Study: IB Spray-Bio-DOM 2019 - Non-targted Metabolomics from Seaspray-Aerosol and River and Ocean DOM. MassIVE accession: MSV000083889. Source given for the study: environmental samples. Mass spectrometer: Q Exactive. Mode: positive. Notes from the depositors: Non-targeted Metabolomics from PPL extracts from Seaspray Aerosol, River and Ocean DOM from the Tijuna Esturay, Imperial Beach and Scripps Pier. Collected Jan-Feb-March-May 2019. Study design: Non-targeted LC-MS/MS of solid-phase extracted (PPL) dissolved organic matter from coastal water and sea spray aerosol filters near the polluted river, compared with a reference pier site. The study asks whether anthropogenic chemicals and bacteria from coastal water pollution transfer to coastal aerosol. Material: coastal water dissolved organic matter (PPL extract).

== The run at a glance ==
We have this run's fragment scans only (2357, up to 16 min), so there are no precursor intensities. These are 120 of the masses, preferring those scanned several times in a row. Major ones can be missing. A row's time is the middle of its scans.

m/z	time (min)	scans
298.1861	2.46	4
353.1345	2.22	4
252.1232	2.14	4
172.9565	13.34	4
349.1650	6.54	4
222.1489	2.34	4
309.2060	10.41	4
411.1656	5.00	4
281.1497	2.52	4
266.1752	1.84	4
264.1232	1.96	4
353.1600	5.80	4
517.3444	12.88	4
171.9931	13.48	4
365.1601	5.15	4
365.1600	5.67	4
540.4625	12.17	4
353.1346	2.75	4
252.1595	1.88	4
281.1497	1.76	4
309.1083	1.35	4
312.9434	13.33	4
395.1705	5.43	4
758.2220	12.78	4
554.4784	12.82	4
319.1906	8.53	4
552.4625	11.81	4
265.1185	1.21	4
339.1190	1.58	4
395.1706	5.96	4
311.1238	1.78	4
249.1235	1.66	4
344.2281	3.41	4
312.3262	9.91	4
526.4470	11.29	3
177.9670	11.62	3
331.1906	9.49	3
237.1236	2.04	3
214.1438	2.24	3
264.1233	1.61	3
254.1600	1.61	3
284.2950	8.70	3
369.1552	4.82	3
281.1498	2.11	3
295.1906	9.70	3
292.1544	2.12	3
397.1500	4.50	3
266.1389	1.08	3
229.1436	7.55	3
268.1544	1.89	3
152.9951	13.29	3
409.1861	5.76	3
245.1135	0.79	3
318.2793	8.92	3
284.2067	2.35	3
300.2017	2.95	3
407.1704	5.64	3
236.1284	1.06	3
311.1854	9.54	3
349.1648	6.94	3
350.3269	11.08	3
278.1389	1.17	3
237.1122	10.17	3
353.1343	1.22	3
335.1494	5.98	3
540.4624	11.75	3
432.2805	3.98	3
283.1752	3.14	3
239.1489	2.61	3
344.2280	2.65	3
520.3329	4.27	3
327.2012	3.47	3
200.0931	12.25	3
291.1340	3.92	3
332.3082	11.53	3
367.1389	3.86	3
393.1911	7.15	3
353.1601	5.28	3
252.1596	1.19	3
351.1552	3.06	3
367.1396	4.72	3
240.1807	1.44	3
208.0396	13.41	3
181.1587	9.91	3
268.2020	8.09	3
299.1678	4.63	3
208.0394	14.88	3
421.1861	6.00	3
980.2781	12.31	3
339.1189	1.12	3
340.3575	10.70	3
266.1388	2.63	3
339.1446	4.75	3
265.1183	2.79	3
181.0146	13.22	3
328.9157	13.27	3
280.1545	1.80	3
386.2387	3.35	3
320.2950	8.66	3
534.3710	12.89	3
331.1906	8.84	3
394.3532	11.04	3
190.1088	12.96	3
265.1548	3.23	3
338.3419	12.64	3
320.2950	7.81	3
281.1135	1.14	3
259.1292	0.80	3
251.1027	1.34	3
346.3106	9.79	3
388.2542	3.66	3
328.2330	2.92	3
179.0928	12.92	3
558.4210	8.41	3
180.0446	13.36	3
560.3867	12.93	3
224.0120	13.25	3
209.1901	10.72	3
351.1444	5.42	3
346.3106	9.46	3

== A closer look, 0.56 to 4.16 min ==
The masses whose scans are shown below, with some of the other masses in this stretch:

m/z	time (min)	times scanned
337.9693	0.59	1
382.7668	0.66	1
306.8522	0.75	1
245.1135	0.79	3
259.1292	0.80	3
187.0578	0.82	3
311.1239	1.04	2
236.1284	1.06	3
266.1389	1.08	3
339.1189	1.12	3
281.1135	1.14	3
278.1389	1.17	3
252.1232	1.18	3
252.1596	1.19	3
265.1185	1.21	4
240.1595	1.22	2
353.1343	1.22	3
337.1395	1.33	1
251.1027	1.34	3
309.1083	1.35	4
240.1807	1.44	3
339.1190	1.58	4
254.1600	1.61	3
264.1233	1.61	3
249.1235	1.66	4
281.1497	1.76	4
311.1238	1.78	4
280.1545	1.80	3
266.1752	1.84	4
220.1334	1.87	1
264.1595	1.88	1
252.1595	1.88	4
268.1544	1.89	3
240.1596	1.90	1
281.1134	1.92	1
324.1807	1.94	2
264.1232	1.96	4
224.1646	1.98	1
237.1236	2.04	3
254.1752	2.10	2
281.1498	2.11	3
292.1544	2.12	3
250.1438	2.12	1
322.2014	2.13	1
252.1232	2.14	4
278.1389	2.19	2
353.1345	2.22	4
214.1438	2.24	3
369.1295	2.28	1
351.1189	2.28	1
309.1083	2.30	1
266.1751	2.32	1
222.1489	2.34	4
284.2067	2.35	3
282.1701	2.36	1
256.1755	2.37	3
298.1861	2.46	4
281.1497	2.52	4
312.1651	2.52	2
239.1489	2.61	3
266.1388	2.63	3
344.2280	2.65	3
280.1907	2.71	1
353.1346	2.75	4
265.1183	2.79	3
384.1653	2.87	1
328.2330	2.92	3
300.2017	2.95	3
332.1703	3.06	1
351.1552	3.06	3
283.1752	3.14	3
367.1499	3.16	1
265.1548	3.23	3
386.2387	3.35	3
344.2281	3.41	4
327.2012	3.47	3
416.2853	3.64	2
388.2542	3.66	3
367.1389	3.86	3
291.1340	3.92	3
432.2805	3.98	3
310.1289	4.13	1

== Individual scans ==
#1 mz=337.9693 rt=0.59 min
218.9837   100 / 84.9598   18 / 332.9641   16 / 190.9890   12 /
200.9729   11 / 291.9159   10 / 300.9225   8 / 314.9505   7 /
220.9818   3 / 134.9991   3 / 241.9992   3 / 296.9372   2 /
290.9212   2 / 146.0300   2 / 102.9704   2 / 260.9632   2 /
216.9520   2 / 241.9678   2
Likely inorganic or metal-containing ion. Estimated probability 0.80.

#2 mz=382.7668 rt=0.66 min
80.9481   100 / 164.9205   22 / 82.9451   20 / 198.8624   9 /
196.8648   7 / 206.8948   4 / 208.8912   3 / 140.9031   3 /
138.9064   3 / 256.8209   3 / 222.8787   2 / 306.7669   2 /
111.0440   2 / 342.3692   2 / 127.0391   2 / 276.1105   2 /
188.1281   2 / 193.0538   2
Likely inorganic or metal-containing ion. Estimated probability 0.80.

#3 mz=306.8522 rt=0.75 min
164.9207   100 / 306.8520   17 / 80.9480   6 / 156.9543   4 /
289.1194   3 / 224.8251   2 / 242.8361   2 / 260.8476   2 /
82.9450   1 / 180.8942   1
Likely inorganic or metal-containing ion. Estimated probability 0.80.

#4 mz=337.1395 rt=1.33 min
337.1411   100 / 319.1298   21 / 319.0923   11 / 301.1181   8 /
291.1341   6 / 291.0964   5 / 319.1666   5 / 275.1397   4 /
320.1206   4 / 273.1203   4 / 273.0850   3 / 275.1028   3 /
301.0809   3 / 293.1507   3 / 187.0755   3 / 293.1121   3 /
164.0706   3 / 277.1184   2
Likely formula C16H20N2O6 ([M+H]+, ion C16H21N2O6+). Estimated probability 0.73.
Fragment ions:
  164.0706 C9H10NO2+
  187.0755 C12H11O2+
  273.1203 C12H19NO6+•
  275.1028 C14H15N2O4+ loss of C2H6O2
  275.1397 C15H19N2O3+ loss of CH2O3
  277.1184 C14H17N2O4+ loss of C2H4O2
  291.1341 C15H19N2O4+ loss of CH2O2
  293.1507 C15H21N2O4+ loss of CO2
  301.1181 C16H17N2O4+ loss of 2 H2O
  319.1298 C16H19N2O5+ loss of H2O
  337.1411 C16H21N2O6+ (precursor)

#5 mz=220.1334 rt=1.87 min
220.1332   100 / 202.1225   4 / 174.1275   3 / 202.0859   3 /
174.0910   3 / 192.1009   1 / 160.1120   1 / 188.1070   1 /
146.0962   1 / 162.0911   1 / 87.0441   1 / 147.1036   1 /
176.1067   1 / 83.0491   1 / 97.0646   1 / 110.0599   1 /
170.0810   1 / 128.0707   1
Likely formula C13H17NO2 ([M+H]+, ion C13H18NO2+). Estimated probability 0.71.
Fragment ions:
  83.0491 C5H7O+
  87.0441 C4H7O2+
  97.0646 C6H9O+
  110.0599 C6H8NO+
  128.0707 C6H10NO2+ loss of C7H8
  146.0962 C10H12N+ loss of C3H6O2
  147.1036 C10H13N+•
  160.1120 C11H14N+ loss of C2H4O2
  162.0911 C10H12NO+ loss of C3H6O
  174.0910 C11H12NO+ loss of C2H6O
  174.1275 C12H16N+ loss of CH2O2
  176.1067 C11H14NO+ loss of C2H4O
  188.1070 C12H14NO+ loss of CH4O
  202.1225 C13H16NO+ loss of H2O
  220.1332 C13H18NO2+ (precursor)

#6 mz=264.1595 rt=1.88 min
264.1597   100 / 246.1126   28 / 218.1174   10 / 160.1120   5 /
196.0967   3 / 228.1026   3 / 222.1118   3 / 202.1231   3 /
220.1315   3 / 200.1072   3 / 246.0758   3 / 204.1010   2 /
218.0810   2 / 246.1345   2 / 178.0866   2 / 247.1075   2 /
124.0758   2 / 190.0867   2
Best ion formula, uncertain: C15H22NO3+. A better scan would help confirm this.

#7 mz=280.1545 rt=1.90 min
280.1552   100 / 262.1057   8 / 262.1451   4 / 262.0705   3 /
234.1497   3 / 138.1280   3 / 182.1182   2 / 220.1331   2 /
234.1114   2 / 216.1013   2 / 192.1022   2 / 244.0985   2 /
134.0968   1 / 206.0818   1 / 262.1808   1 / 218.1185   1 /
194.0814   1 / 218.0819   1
Ion formula C15H22NO4+; adduct and structure open. Estimated probability 0.95.
Fragment ions:
  134.0968 C9H12N+
  138.1280 C9H16N+
  182.1182 C10H16NO2+ loss of C5H6O2
  192.1022 C11H14NO2+ loss of C4H8O2
  194.0814 C10H12NO3+ loss of C5H10O
  206.0818 C11H12NO3+ loss of C4H10O
  216.1013 C13H14NO2+
  218.0819 C12H12NO3+
  218.1185 C13H16NO2+ loss of C2H6O2
  220.1331 C13H18NO2+ loss of C2H4O2
  234.1497 C14H20NO2+ loss of CH2O2
  280.1552 C15H22NO4+ (precursor)

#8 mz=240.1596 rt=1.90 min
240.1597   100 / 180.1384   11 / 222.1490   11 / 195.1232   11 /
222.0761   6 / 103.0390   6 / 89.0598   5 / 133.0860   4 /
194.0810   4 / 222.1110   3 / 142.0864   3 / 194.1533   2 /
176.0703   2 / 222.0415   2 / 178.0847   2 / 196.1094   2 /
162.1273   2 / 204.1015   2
Likely formula C13H21NO3 ([M+H]+, ion C13H22NO3+). Estimated probability 0.76.
Fragment ions:
  103.0390 C4H7O3+
  142.0864 C7H12NO2+ loss of C6H10O
  162.1273 C11H16N+ loss of C2H6O3
  180.1384 C11H18NO+ loss of C2H4O2
  194.1533 C12H20NO+ loss of CH2O2
  196.1094 C11H16O3+•
  222.1490 C13H20NO2+ loss of H2O
  240.1597 C13H22NO3+ (precursor)

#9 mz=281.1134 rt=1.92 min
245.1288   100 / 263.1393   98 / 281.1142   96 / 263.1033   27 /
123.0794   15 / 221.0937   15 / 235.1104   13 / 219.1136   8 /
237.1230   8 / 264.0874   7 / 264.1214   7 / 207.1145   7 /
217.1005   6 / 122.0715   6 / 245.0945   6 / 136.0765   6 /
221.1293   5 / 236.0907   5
Best ion formula, uncertain: C13H17N2O5+. The call may need more than this one scan.

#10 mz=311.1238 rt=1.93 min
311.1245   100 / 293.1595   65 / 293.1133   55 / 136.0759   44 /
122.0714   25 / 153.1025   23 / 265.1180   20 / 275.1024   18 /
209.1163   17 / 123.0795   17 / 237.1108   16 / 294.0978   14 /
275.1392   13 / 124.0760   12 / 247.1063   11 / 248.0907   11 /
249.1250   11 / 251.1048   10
Likely formula C14H18N2O6 ([M+H]+, ion C14H19N2O6+). Estimated probability 0.73.
Fragment ions:
  124.0760 C7H10NO+
  136.0759 C8H10NO+
  153.1025 C8H13N2O+
  265.1180 C13H17N2O4+ loss of CH2O2
  275.1024 C14H15N2O4+ loss of 2 H2O
  293.1133 C14H17N2O5+ loss of H2O
  294.0978 C14H16NO6+ loss of NH3
  311.1245 C14H19N2O6+ (precursor)

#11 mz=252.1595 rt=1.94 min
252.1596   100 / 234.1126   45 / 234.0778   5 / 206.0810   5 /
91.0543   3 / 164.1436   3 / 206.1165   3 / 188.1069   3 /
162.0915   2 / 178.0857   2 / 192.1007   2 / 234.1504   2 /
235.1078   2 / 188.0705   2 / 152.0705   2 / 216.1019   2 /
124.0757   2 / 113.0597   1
Best ion formula, uncertain: C14H22NO3+.

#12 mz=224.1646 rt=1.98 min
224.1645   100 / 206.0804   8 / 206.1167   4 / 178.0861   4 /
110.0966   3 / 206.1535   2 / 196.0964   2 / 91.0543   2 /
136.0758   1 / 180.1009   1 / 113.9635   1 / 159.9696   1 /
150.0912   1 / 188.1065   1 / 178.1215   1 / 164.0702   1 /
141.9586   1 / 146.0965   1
Best ion formula, uncertain: C13H22NO2+.

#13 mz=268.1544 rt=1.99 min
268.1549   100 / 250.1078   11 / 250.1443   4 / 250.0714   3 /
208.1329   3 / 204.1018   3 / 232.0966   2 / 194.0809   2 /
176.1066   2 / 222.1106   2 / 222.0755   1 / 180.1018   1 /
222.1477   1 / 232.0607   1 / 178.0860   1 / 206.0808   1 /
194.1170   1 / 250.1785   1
Ion formula C14H22NO4+; adduct and structure open.

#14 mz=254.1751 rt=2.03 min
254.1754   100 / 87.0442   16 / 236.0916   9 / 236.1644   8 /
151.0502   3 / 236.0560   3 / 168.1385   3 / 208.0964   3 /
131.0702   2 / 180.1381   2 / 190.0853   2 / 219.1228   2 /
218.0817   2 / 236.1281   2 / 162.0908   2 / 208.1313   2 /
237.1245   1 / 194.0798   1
Best ion formula, uncertain: C14H24NO3+. Estimated probability 0.75.
Fragment ions:
  87.0442 C4H7O2+
  131.0702 C6H11O3+
  168.1385 C10H18NO+ loss of C4H6O2
  180.1381 C11H18NO+ loss of C3H6O2
  236.1644 C14H22NO2+ loss of H2O
  254.1754 C14H24NO3+ (precursor)

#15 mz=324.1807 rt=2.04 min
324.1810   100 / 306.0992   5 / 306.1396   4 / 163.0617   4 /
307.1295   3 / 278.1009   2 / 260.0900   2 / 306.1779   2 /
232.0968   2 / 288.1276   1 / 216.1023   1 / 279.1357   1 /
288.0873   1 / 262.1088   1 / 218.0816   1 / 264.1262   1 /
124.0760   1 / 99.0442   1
Best ion formula, uncertain: C17H26NO5+. Another ion of the same compound would help confirm this.

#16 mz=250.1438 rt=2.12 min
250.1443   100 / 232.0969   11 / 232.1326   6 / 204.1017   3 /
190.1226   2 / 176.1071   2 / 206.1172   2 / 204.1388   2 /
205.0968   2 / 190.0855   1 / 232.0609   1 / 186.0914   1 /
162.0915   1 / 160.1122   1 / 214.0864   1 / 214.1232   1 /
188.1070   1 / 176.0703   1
Ion formula C14H20NO3+; adduct and structure open. Estimated probability 1.00.
Fragment ions:
  160.1122 C11H14N+ loss of C3H6O3
  162.0915 C10H12NO+ loss of C4H8O2
  176.0703 C10H10NO2+ loss of C4H10O
  176.1071 C11H14NO+ loss of C3H6O2
  186.0914 C12H12NO+
  188.1070 C12H14NO+ loss of C2H6O2
  190.0855 C11H12NO2+ loss of C3H8O
  190.1226 C12H16NO+ loss of C2H4O2
  204.1017 C12H14NO2+ loss of C2H6O
  204.1388 C13H18NO+ loss of CH2O2
  206.1172 C12H16NO2+ loss of C2H4O
  214.1232 C14H16NO+ loss of 2 H2O
  232.1326 C14H18NO2+ loss of H2O
  250.1443 C14H20NO3+ (precursor)

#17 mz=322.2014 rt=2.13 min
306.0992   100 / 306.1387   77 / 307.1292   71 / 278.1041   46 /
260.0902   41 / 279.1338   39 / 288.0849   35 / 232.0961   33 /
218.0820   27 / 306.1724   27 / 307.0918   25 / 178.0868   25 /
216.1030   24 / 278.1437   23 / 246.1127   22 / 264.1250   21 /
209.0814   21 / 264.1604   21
Ion formula C18H28NO4+; adduct and structure open. A better scan would help confirm this. Some main peaks are unassigned, so the spectrum may be mixed.

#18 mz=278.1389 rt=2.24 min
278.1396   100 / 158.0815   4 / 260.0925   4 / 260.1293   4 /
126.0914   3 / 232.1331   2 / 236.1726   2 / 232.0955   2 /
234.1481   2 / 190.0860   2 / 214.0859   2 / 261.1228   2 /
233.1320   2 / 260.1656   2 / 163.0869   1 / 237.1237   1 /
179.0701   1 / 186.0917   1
Best ion formula, uncertain: C15H20NO4+. Estimated probability 0.86.
Fragment ions:
  126.0914 C7H12NO+
  158.0815 C7H12NO3+
  179.0701 C10H11O3+ loss of C5H9NO
  186.0917 C12H12NO+ loss of C3H8O3
  190.0860 C11H12NO2+ loss of C4H8O2
  214.0859 C13H12NO2+
  232.1331 C14H18NO2+ loss of CH2O2
  234.1481 C14H20NO2+ loss of CO2
  260.1293 C15H18NO3+ loss of H2O
  278.1396 C15H20NO4+ (precursor)

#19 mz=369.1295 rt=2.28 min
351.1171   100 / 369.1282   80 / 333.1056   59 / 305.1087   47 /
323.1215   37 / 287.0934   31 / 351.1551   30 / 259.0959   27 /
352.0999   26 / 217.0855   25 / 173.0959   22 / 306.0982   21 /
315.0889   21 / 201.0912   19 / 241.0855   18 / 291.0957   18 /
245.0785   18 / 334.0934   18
Ion formula C16H21N2O8+; adduct and structure open. A better scan would help confirm this. Estimated probability 0.92.
Fragment ions:
  173.0959 C12H13O+
  201.0912 C13H13O2+
  217.0855 C13H13O3+
  241.0855 C15H13O3+
  259.0959 C15H15O4+
  291.0957 C11H17NO8+•
  306.0982 C15H16NO6+ loss of CH5NO2
  334.0934 C16H16NO7+ loss of H2O + NH3
  369.1282 C16H21N2O8+ (precursor)

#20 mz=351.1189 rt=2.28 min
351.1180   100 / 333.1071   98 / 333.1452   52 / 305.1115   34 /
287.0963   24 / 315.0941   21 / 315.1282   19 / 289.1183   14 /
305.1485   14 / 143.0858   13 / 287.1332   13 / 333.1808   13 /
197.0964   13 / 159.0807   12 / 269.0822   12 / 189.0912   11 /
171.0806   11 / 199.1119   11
Low-mass fragments fit 143.0858 C11H11+.

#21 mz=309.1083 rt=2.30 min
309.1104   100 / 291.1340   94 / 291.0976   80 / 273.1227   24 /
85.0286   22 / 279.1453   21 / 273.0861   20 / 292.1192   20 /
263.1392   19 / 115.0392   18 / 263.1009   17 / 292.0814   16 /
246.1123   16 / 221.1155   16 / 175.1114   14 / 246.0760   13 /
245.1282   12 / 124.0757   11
Likely formula C14H16N2O6 ([M+H]+, ion C14H17N2O6+).

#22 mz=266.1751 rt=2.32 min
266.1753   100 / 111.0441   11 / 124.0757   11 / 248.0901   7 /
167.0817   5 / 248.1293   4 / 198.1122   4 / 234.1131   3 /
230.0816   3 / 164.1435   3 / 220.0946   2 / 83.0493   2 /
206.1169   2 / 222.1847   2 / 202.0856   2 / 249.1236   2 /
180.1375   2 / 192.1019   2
Best ion formula, uncertain: C15H24NO3+. Estimated probability 0.76.
Fragment ions:
  83.0493 C5H7O+
  111.0441 C6H7O2+
  124.0757 C7H10NO+
  164.1435 C11H18N+
  180.1375 C11H18NO+ loss of C4H6O2
  192.1019 C11H14NO2+ loss of C4H10O
  198.1122 C10H16NO3+ loss of C5H8
  206.1169 C12H16NO2+ loss of C3H8O
  222.1847 C14H24NO+ loss of CO2
  266.1753 C15H24NO3+ (precursor)

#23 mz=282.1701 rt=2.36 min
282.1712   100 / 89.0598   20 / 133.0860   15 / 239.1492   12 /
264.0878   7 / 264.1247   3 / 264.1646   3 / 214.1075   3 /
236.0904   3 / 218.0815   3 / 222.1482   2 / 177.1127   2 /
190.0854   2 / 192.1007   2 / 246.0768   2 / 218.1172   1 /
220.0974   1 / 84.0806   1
Likely formula C15H23NO4 ([M+H]+, ion C15H24NO4+). Estimated probability 0.72.
Fragment ions:
  84.0806 C5H10N+
  214.1075 C10H16NO4+ loss of C5H8
  218.1172 C13H16NO2+
  220.0974 C12H14NO3+
  222.1482 C13H20NO2+ loss of C2H4O2
  282.1712 C15H24NO4+ (precursor)

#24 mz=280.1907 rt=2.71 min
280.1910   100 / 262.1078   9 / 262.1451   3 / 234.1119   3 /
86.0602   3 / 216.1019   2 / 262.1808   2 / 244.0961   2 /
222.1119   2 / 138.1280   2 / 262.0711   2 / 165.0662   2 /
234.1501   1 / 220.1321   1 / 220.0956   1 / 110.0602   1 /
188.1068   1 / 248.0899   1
Best ion formula, uncertain: C16H26NO3+. A better scan would help confirm this.

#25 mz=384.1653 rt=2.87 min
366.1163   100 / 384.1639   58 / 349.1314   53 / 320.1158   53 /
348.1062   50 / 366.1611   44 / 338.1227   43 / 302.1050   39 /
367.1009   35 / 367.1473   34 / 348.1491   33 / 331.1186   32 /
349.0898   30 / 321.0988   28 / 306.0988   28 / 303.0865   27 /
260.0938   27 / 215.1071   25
Losses from the precursor: C2H6O to 338.1227.

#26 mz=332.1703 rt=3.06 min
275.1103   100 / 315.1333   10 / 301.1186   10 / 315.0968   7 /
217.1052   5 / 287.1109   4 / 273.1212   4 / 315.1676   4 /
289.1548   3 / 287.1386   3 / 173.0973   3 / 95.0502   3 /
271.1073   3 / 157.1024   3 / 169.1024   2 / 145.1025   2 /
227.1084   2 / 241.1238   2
Ion formula C15H26NO7+; adduct and structure open. A better scan would help confirm this.

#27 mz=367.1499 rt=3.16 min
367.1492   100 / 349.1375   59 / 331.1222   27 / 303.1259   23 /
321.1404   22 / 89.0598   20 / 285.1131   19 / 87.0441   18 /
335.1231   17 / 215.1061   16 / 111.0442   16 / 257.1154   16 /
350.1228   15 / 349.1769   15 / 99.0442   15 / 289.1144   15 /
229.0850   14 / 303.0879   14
Best ion formula, uncertain: C17H23N2O7+. The call may need more than this one scan.

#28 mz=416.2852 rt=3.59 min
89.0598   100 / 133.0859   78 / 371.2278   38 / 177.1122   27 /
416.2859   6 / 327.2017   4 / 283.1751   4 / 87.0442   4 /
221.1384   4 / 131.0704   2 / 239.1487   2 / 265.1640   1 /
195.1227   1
Likely formula C18H38O9 ([M+NH4]+, ion C18H42NO9+). Estimated probability 0.84. Class: Organooxygen compounds.
Fragment ions:
  89.0598 C4H9O2+
  133.0859 C6H13O3+
  177.1122 C8H17O4+
  283.1751 C12H27O7+
  327.2017 C14H31O8+ loss of C4H11NO
  371.2278 C16H35O9+ loss of C2H7N
  416.2859 C18H42NO9+ (precursor)
Chance of each structure for C18H38O9 [M+NH4]+:
  3,6,9,12,15,18,21,24-octaoxahexacosan-1-ol, CCOCCOCCOCCOCCOCCOCCOCCOCCO 41%
  none of these 59%

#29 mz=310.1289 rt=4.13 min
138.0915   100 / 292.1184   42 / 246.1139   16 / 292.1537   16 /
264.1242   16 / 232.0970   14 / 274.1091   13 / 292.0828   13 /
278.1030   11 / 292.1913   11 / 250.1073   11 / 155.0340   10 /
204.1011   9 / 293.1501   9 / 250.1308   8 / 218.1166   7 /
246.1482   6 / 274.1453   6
Likely formula C15H19NO6 ([M+H]+, ion C15H20NO6+). Estimated probability 0.89.
Fragment ions:
  138.0915 C8H12NO+
  155.0340 C7H7O4+
  232.0970 C13H14NO3+ loss of C2H6O3
  250.1073 C13H16NO4+ loss of C2H4O2
  264.1242 C14H18NO4+ loss of CH2O2
  278.1030 C14H16NO5+ loss of CH4O
  292.1184 C15H18NO5+ loss of H2O

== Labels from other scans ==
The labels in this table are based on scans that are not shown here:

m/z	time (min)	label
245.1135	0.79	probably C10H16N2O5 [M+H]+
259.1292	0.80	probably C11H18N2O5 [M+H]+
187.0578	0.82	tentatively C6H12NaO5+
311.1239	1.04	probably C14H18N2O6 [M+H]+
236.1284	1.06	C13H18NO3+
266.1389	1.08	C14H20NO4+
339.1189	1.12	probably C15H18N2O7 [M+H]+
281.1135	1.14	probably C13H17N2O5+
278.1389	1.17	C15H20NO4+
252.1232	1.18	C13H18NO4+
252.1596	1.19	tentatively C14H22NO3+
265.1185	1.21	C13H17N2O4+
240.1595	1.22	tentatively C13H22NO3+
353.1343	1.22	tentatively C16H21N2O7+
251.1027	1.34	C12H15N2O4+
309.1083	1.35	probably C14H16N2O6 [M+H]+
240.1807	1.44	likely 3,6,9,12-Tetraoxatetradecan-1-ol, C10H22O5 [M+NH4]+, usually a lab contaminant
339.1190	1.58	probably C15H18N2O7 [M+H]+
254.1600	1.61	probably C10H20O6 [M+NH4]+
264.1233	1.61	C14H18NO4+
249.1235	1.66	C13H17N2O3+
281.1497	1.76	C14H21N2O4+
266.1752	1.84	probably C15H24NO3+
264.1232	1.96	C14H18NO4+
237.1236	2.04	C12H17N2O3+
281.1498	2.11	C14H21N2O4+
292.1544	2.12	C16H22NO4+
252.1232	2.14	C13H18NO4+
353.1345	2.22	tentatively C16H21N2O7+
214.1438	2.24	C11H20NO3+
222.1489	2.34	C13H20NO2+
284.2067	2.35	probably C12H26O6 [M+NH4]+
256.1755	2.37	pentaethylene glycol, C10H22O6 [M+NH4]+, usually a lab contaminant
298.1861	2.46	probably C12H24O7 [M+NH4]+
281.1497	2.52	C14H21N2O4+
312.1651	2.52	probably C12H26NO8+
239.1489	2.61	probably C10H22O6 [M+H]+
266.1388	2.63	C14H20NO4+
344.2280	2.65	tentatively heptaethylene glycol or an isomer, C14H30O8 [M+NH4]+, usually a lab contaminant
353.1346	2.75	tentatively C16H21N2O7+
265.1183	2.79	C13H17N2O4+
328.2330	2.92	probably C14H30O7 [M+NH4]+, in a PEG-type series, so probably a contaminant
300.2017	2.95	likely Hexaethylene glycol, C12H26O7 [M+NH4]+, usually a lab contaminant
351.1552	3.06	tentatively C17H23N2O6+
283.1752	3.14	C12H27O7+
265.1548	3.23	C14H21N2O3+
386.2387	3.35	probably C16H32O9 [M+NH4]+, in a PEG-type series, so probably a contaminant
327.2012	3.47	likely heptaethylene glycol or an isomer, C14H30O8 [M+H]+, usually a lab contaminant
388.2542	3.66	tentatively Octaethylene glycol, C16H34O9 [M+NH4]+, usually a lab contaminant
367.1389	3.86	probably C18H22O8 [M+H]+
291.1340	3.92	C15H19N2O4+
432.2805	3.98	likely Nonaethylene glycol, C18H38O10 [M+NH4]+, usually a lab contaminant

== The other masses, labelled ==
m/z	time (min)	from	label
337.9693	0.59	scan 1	probably an inorganic or metal-containing ion
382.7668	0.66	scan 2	probably an inorganic or metal-containing ion
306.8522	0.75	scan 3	probably an inorganic or metal-containing ion
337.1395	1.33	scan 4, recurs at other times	probably C16H20N2O6 [M+H]+ (perhaps background, or a peak's tail)
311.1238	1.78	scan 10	probably C14H18N2O6 [M+H]+
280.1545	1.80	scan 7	C15H22NO4+
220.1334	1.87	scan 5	probably C13H17NO2 [M+H]+
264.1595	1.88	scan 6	tentatively C15H22NO3+
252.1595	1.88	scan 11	tentatively C14H22NO3+
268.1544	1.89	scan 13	probably C14H22NO4+
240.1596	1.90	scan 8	probably C13H21NO3 [M+H]+
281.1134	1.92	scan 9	tentatively C13H17N2O5+
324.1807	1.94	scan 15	tentatively C17H26NO5+
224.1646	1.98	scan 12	tentatively C13H22NO2+
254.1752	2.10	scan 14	tentatively C14H24NO3+
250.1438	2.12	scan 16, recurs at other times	C14H20NO3+ (perhaps background, or a peak's tail)
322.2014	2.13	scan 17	probably C18H28NO4+ (the spectrum may be mixed)
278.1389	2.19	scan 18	tentatively C15H20NO4+
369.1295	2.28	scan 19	probably C16H21N2O8+
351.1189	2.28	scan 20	unknown
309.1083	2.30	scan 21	probably C14H16N2O6 [M+H]+
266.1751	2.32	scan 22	tentatively C15H24NO3+
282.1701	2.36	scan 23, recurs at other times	probably C15H23NO4 [M+H]+ (perhaps background, or a peak's tail)
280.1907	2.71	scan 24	tentatively C16H26NO3+
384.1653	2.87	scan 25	unknown
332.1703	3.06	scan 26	probably C15H26NO7+
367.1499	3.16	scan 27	tentatively C17H23N2O7+
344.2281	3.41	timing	probably [M+NH4]+ of the molecule that gives 327.2012 (likely heptaethylene glycol or an isomer), usually a lab contaminant
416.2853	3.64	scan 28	probably C18H38O9 [M+NH4]+, in a PEG-type series, so probably a contaminant
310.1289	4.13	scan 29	probably C15H19NO6 [M+H]+

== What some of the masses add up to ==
- At 3.47 min, 2 masses probably come from one molecule, likely heptaethylene glycol or an isomer (C14H30O8), usually a lab contaminant: 327.2012 [M+H]+ and 344.2281 [M+NH4]+.